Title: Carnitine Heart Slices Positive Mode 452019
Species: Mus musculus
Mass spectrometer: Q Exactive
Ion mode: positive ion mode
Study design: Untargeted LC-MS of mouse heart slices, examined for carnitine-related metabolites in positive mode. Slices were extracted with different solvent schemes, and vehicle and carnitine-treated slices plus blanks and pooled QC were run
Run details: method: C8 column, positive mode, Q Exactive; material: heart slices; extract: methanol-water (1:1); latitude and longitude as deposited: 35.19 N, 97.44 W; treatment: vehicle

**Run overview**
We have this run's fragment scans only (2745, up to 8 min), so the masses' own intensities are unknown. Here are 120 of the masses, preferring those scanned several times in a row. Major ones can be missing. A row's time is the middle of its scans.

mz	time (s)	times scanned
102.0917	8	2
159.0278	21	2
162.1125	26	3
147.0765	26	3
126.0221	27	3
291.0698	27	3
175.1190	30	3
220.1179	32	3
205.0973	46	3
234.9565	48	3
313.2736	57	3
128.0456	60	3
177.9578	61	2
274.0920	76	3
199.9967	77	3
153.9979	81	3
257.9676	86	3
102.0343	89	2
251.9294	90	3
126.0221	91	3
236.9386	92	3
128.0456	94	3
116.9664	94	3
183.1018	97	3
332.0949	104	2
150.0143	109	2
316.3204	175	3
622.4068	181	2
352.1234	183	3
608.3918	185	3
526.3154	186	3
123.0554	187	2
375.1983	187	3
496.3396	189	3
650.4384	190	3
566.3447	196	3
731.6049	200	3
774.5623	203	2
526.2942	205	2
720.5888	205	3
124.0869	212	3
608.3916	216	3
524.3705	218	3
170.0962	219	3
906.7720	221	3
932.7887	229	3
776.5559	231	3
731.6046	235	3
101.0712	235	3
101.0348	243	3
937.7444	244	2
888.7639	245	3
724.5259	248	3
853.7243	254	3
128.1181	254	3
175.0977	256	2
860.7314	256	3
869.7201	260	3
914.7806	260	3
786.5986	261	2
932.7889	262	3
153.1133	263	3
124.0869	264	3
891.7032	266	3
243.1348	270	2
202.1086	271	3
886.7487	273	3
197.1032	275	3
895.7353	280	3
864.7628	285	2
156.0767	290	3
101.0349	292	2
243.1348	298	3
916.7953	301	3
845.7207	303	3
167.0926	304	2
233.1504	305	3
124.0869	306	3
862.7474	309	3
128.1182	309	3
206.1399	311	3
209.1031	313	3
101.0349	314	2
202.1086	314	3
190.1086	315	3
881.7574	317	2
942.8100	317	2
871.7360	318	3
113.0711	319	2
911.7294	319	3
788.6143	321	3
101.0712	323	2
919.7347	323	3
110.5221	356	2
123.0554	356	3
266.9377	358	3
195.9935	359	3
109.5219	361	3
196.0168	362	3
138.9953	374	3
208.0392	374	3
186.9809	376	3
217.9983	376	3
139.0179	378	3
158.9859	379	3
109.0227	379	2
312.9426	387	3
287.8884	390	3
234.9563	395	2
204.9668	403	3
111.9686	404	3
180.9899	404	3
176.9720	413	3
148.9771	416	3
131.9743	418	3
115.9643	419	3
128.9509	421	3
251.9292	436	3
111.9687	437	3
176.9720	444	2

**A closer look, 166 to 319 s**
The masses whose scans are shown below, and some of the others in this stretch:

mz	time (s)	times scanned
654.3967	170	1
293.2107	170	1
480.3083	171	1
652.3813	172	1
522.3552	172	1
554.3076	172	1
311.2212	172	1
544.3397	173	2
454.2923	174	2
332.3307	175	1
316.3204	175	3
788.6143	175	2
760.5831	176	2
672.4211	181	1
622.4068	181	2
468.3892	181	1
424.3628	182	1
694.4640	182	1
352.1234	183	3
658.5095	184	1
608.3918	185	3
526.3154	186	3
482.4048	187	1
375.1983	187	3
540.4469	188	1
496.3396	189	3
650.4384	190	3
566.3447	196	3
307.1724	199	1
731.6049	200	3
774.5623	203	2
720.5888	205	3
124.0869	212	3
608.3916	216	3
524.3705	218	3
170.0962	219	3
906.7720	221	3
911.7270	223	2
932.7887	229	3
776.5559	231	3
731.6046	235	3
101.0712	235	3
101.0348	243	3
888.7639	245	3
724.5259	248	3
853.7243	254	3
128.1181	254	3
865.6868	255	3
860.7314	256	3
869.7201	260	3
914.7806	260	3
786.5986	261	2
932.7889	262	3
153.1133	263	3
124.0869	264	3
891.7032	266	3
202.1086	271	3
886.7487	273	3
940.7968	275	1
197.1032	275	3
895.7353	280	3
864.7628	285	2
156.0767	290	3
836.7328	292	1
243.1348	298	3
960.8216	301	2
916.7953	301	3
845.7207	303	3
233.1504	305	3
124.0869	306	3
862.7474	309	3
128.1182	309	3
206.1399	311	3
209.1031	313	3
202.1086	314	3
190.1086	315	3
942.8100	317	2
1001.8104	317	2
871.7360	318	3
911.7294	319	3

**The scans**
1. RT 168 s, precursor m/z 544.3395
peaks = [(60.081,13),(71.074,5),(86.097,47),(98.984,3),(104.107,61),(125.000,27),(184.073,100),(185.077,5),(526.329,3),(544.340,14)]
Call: LPC 20:4, C28H50NO7P, [M+H]+; lysophosphatidylcholine by its class-specific fragments. Double-bond position and branching are not determined.
Peak formulas, by exact mass: 60.081 = C3H10N+; 86.097 = C5H12N+; 104.107 = C5H14NO+; 125.000 = C2H6O4P+; 184.073 = C5H15NO4P+; 544.340 = C28H51NO7P+ (precursor)

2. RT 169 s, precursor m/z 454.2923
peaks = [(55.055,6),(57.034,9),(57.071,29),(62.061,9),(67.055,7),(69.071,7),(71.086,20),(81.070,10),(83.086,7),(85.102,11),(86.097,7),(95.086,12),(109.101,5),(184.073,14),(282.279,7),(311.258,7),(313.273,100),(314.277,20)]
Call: Composition C21H45NO7P+; not identified further. Confidence 1.00.
Peak formulas, by exact mass: 55.055 = C4H7+; 57.034 = C3H5O+; 57.071 = C4H9+; 62.061 = C2H8NO+; 67.055 = C5H7+; 69.071 = C5H9+; 71.086 = C5H11+; 81.070 = C6H9+; 83.086 = C6H11+; 85.102 = C6H13+; 86.097 = C5H12N+; 95.086 = C7H11+; 109.101 = C8H13+; 184.073 = C5H15NO4P+; 282.279 = C18H36NO+ loss of C3H9O6P; 313.273 = C19H37O3+ loss of C2H8NO4P

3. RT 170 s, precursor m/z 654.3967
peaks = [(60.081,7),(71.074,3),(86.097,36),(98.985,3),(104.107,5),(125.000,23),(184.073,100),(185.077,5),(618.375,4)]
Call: Composition C31H61NO11P+; not identified further. This ion alone may not settle the call. Confidence 0.97.
Peak formulas, by exact mass: 60.081 = C3H10N+; 86.097 = C5H12N+; 104.107 = C5H14NO+; 125.000 = C2H6O4P+; 184.073 = C5H15NO4P+

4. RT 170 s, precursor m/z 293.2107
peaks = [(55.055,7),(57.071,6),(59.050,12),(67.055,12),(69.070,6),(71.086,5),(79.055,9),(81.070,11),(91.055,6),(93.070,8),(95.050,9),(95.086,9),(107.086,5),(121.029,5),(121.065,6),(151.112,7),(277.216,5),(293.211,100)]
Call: The ion is best explained as C18H29O3+.
Peak formulas, by exact mass: 55.055 = C4H7+; 57.071 = C4H9+; 59.050 = C3H7O+; 67.055 = C5H7+; 69.070 = C5H9+; 71.086 = C5H11+; 79.055 = C6H7+; 81.070 = C6H9+; 91.055 = C7H7+; 93.070 = C7H9+; 95.050 = C6H7O+ loss of C12H22O2; 95.086 = C7H11+ loss of C11H18O3; 107.086 = C8H11+ loss of C10H18O3; 121.029 = C7H5O2+ loss of C11H24O; 121.065 = C8H9O+ loss of C10H20O2; 151.112 = C10H15O+ loss of C8H14O2; 293.211 = C18H29O3+ (precursor)

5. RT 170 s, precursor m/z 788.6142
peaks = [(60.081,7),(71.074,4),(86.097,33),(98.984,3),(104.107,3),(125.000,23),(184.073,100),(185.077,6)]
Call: Fragments are those of a phosphatidylcholine. Mass fits PC 36:1, C44H86NO8P, as [M+H]+. Sum composition; the individual chains are not resolved.
Peak formulas, by exact mass: 60.081 = C3H10N+; 86.097 = C5H12N+; 125.000 = C2H6O4P+; 184.073 = C5H15NO4P+

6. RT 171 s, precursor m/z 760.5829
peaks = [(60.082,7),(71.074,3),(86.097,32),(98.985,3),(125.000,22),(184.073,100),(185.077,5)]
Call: PC 34:1, C42H82NO8P, [M+H]+; phosphatidylcholine by its class-specific fragments. Sum composition; the individual chains are not resolved.
Peak formulas, by exact mass: 60.082 = C3H10N+; 86.097 = C5H12N+; 125.000 = C2H6O4P+; 184.073 = C5H15NO4P+

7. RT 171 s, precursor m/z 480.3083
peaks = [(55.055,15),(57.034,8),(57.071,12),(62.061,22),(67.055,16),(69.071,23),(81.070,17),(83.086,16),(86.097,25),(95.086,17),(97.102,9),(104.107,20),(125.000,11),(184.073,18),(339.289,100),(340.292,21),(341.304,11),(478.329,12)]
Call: Composition C23H47NO7P+; not identified further. Confidence 1.00.
Peak formulas, by exact mass: 55.055 = C4H7+; 57.034 = C3H5O+; 57.071 = C4H9+; 62.061 = C2H8NO+; 67.055 = C5H7+; 69.071 = C5H9+; 81.070 = C6H9+; 83.086 = C6H11+; 86.097 = C5H12N+; 95.086 = C7H11+; 97.102 = C7H13+; 104.107 = C5H14NO+; 125.000 = C2H6O4P+; 184.073 = C5H15NO4P+; 339.289 = C21H39O3+ loss of C2H8NO4P

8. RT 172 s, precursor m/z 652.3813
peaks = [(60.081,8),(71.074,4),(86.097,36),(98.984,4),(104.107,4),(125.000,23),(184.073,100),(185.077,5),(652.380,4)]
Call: Ion formula probably C31H59NO11P+.
Peak formulas, by exact mass: 60.081 = C3H10N+; 86.097 = C5H12N+; 125.000 = C2H6O4P+; 184.073 = C5H15NO4P+; 652.380 = C31H59NO11P+ (precursor)

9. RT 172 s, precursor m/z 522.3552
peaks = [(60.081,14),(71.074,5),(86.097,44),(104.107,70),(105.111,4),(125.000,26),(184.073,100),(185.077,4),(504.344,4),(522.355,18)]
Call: [M+H]+ of LPC 18:1, C26H52NO7P (rule-based lipid annotation).
Peak formulas, by exact mass: 60.081 = C3H10N+; 86.097 = C5H12N+; 104.107 = C5H14NO+; 125.000 = C2H6O4P+; 184.073 = C5H15NO4P+; 522.355 = C26H53NO7P+ (precursor)

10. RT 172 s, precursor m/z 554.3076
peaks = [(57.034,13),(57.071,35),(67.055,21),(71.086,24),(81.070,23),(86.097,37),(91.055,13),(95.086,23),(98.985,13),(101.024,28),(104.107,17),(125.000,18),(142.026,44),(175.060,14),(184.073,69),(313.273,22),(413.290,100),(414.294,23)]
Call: Composition C25H49NO10P+; not identified further. Confidence 0.92.
Peak formulas, by exact mass: 57.034 = C3H5O+; 57.071 = C4H9+; 67.055 = C5H7+; 71.086 = C5H11+; 81.070 = C6H9+; 86.097 = C5H12N+; 91.055 = C7H7+; 95.086 = C7H11+; 98.985 = H4O4P+; 101.024 = C4H5O3+; 104.107 = C5H14NO+; 125.000 = C2H6O4P+; 142.026 = C2H9NO4P+; 175.060 = C7H11O5+; 184.073 = C5H15NO4P+; 413.290 = C23H41O6+ loss of C2H8NO4P

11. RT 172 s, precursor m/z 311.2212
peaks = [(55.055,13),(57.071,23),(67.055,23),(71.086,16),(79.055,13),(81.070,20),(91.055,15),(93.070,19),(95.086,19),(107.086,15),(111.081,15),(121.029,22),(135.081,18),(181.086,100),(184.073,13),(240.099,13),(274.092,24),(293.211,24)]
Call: Level 4: C18H31O4+.
Peak formulas, by exact mass: 55.055 = C4H7+; 57.071 = C4H9+; 67.055 = C5H7+; 71.086 = C5H11+; 79.055 = C6H7+; 81.070 = C6H9+; 91.055 = C7H7+; 93.070 = C7H9+; 95.086 = C7H11+; 107.086 = C8H11+; 111.081 = C7H11O+; 121.029 = C7H5O2+; 135.081 = C9H11O+ loss of C9H20O3; 181.086 = C10H13O3+ loss of C8H18O

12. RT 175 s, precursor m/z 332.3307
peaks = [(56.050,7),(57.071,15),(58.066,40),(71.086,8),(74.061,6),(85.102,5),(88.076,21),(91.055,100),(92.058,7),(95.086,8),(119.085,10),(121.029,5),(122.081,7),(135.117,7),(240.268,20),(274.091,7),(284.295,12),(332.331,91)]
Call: Composition C23H42N+; not identified further. Confidence 1.00. Class: Benzene and substituted derivatives.
Peak formulas, by exact mass: 56.050 = C3H6N+; 57.071 = C4H9+; 58.066 = C3H8N+; 71.086 = C5H11+; 85.102 = C6H13+; 91.055 = C7H7+; 95.086 = C7H11+; 119.085 = C9H11+; 135.117 = C10H15+ loss of C13H27N; 240.268 = C16H34N+ loss of C7H8; 332.331 = C23H42N+ (precursor)

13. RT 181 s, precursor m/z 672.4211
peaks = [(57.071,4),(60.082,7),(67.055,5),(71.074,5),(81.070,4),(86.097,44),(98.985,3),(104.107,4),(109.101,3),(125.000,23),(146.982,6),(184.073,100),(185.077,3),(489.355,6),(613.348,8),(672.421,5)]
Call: Composition C33H64NNaO9P+; not identified further. This ion alone may not settle the call. Confidence 0.97.
Peak formulas, by exact mass: 57.071 = C4H9+; 60.082 = C3H10N+; 67.055 = C5H7+; 86.097 = C5H12N+; 146.982 = C2H5NaO4P+; 489.355 = C28H50NaO5+ loss of C5H14NO4P; 613.348 = C30H55NaO9P+ loss of C3H9N; 672.421 = C33H64NNaO9P+ (precursor)

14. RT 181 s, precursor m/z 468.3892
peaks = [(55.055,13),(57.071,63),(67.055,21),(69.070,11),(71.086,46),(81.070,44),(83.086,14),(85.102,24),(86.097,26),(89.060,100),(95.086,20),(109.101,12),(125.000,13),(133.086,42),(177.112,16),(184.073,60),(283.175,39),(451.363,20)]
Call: Losses from the precursor: NH3 to 451.363. Fragments with one fitting formula: 109.101 C8H13+, 95.086 C7H11+, 89.060 C4H9O2+, 86.097 C5H12N+, 85.102 C6H13+, 83.086 C6H11+, 81.070 C6H9+, 71.086 C5H11+, 69.070 C5H9+, 67.055 C5H7+, 57.071 C4H9+, 55.055 C4H7+. Often a marker: 89.060 (polyethylene glycol unit); isomers are possible.

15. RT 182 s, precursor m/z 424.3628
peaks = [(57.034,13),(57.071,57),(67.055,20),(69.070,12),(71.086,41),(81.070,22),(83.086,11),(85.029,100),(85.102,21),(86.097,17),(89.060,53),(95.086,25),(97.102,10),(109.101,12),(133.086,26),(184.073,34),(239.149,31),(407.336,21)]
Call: Fragments with one fitting formula: 109.101 C8H13+, 97.102 C7H13+, 95.086 C7H11+, 89.060 C4H9O2+, 86.097 C5H12N+, 85.102 C6H13+, 85.029 C4H5O2+, 83.086 C6H11+, 81.070 C6H9+, 71.086 C5H11+, 69.070 C5H9+, 67.055 C5H7+, 57.071 C4H9+, 57.034 C3H5O+. Often a marker: 89.060 (polyethylene glycol unit); isomers are possible.

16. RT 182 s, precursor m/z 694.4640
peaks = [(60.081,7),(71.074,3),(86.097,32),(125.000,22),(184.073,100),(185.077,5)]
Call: [M]+ of PC 27:1;O2, C35H69NO10P. Confidence 0.94.
Peak formulas, by exact mass: 60.081 = C3H10N+; 86.097 = C5H12N+; 125.000 = C2H6O4P+; 184.073 = C5H15NO4P+

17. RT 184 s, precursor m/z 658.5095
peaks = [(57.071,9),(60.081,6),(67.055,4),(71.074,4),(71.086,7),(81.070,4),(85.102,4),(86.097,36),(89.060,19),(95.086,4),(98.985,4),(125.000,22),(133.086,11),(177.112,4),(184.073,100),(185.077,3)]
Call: Fragments with one fitting formula: 89.060 C4H9O2+, 86.097 C5H12N+, 71.086 C5H11+, 60.081 C3H10N+, 57.071 C4H9+. Often a marker: 89.060 (polyethylene glycol unit); isomers are possible.

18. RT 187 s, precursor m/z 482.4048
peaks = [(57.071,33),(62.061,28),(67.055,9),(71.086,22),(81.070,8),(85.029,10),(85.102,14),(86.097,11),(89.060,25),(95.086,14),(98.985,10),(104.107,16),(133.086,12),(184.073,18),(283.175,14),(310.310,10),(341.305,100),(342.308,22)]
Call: Composition C25H56NO7+; not identified further. This scan alone may not settle the call. Confidence 0.95.
Peak formulas, by exact mass: 57.071 = C4H9+; 67.055 = C5H7+; 71.086 = C5H11+; 81.070 = C6H9+; 85.029 = C4H5O2+; 85.102 = C6H13+; 95.086 = C7H11+; 283.175 = C12H27O7+ loss of C13H29N

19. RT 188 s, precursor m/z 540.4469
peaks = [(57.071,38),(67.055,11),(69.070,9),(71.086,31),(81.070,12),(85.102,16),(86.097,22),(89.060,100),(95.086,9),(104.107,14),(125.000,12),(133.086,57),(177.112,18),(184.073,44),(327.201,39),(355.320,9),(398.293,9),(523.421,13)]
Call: Losses from the precursor: NH3 to 523.421. Fragments with one fitting formula: 104.107 C5H14NO+, 95.086 C7H11+, 89.060 C4H9O2+, 86.097 C5H12N+, 85.102 C6H13+, 81.070 C6H9+, 71.086 C5H11+, 69.070 C5H9+, 67.055 C5H7+, 57.071 C4H9+. Often a marker: 89.060 (polyethylene glycol unit); isomers are possible.

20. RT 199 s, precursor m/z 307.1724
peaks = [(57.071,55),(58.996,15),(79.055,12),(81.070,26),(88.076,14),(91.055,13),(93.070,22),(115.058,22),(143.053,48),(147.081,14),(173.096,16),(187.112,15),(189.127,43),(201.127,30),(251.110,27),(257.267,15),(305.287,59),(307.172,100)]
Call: Losses from the precursor: C4H8 to 251.110. Fragments with one fitting formula: 93.070 C7H9+, 91.055 C7H7+, 88.076 C4H10NO+, 81.070 C6H9+, 79.055 C6H7+, 57.071 C4H9+. Often a marker: 91.055 (benzyl or tropylium); isomers are possible.

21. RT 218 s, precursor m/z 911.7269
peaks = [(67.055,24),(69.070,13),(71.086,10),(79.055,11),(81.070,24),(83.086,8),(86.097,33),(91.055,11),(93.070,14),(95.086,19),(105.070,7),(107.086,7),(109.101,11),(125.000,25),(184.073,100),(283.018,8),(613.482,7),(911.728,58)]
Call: Fragments with one fitting formula: 109.101 C8H13+, 107.086 C8H11+, 105.070 C8H9+, 95.086 C7H11+, 93.070 C7H9+, 91.055 C7H7+, 86.097 C5H12N+, 83.086 C6H11+, 81.070 C6H9+, 79.055 C6H7+, 71.086 C5H11+, 69.070 C5H9+, 67.055 C5H7+.

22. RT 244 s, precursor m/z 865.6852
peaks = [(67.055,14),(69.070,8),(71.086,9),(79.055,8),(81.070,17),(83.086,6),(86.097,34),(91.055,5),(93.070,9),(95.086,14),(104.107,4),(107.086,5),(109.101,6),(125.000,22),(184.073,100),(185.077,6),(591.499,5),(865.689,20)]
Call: Fragments with one fitting formula: 109.101 C8H13+, 95.086 C7H11+, 93.070 C7H9+, 86.097 C5H12N+, 83.086 C6H11+, 81.070 C6H9+, 79.055 C6H7+, 71.086 C5H11+, 69.070 C5H9+, 67.055 C5H7+.

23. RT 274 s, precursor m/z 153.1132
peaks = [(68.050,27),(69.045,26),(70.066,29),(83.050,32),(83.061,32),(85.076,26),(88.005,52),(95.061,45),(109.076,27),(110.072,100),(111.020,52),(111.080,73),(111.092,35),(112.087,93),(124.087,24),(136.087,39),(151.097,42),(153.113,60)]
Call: Ion formula probably C7H13N4+. Confidence 0.83.
Peak formulas, by exact mass: 68.050 = C4H6N+ loss of C3H7N3; 69.045 = C3H5N2+ loss of C4H8N2; 70.066 = C4H8N+ loss of C3H5N3; 83.061 = C4H7N2+ loss of C3H6N2; 85.076 = C4H9N2+ loss of C3H4N2; 95.061 = C5H7N2+ loss of C2H6N2; 109.076 = C6H9N2+ loss of CH4N2; 110.072 = C5H8N3+ loss of C2H5N; 111.092 = C6H11N2+ loss of CH2N2; 112.087 = C5H10N3+ loss of C2H3N; 124.087 = C6H10N3+ loss of CH3N; 136.087 = C7H10N3+ loss of NH3; 153.113 = C7H13N4+ (precursor)

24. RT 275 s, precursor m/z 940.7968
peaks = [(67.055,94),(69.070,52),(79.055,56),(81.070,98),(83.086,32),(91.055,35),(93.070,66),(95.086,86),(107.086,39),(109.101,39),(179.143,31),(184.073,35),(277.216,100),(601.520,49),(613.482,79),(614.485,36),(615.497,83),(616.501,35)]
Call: Fragments with one fitting formula: 109.101 C8H13+, 107.086 C8H11+, 95.086 C7H11+, 93.070 C7H9+, 91.055 C7H7+, 83.086 C6H11+, 81.070 C6H9+, 79.055 C6H7+, 69.070 C5H9+, 67.055 C5H7+. Often a marker: 91.055 (benzyl or tropylium); isomers are possible.

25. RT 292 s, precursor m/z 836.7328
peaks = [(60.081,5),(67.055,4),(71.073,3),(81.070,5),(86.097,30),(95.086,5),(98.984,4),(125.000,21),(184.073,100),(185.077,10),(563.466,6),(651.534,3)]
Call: Fragments with one fitting formula: 86.097 C5H12N+, 60.081 C3H10N+.

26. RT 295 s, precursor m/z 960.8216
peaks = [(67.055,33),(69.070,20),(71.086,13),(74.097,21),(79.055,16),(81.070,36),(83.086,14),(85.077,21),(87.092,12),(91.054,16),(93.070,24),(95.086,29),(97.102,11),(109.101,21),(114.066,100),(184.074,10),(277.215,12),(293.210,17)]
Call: Fragments with one fitting formula: 114.066 C4H8N3O+, 109.101 C8H13+, 97.102 C7H13+, 95.086 C7H11+, 93.070 C7H9+, 91.054 C7H7+, 87.092 C4H11N2+, 85.077 C4H9N2+, 83.086 C6H11+, 81.070 C6H9+, 79.055 C6H7+, 74.097 C4H12N+, 71.086 C5H11+, 69.070 C5H9+, 67.055 C5H7+. Often a marker: 91.054 (benzyl or tropylium); isomers are possible.

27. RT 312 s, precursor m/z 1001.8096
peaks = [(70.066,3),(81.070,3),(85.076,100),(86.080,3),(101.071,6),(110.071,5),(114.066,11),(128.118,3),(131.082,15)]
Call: Fragments with one fitting formula: 131.082 C5H11N2O2+, 114.066 C4H8N3O+, 101.071 C4H9N2O+, 85.076 C4H9N2+.

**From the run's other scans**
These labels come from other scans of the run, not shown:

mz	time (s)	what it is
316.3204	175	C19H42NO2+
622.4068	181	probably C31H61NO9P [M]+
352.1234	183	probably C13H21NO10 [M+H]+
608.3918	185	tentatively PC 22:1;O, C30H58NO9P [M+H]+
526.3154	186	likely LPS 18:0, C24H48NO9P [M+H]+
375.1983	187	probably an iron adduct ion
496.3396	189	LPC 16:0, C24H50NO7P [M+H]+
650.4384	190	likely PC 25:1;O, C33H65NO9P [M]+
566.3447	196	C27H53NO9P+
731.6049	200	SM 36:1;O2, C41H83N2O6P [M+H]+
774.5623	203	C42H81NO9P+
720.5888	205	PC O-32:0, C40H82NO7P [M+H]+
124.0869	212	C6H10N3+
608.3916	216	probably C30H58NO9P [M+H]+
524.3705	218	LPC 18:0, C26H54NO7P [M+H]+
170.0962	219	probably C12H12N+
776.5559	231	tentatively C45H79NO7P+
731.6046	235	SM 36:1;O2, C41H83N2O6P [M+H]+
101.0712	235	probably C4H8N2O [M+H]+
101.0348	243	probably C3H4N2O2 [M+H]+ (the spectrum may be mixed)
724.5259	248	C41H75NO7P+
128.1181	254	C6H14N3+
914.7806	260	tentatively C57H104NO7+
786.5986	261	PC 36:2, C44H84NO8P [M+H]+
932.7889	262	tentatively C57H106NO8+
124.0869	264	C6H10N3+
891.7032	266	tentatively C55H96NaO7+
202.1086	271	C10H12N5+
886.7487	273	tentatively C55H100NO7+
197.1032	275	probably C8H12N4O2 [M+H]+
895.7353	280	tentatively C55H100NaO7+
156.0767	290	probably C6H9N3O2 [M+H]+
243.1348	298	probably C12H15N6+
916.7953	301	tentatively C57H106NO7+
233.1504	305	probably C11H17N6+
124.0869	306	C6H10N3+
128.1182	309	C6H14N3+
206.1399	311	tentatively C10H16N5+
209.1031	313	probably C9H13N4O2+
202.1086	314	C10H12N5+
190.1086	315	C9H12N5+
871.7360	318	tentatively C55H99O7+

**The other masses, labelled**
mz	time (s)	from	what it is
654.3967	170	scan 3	probably C31H61NO11P+
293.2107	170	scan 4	C18H29O3+
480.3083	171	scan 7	C23H47NO7P+
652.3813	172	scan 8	tentatively C31H59NO11P+
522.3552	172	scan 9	LPC 18:1, C26H52NO7P [M+H]+
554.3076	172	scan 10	C25H49NO10P+
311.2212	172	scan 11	C18H31O4+
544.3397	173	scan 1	LPC 20:4, C28H50NO7P [M+H]+
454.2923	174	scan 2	C21H45NO7P+
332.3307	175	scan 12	C23H42N+
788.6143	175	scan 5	PC 36:1, C44H86NO8P [M+H]+
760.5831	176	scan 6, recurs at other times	PC 34:1, C42H82NO8P [M+H]+ (perhaps background, or a peak's tail)
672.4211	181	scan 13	probably C33H64NNaO9P+
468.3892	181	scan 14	unknown
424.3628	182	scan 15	unknown
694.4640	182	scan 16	PC 27:1;O2, C35H69NO10P [M]+
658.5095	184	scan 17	unknown
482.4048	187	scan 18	probably C25H56NO7+
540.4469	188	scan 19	unknown
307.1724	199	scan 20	unknown
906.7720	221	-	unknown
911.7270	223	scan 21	unknown
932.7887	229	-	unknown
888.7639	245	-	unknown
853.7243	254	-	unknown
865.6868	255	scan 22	unknown
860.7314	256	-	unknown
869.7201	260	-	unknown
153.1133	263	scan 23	tentatively C7H13N4+
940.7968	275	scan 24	unknown
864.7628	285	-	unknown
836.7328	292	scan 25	unknown
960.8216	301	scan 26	unknown
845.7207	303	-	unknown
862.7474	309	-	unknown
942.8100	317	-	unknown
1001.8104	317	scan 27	unknown
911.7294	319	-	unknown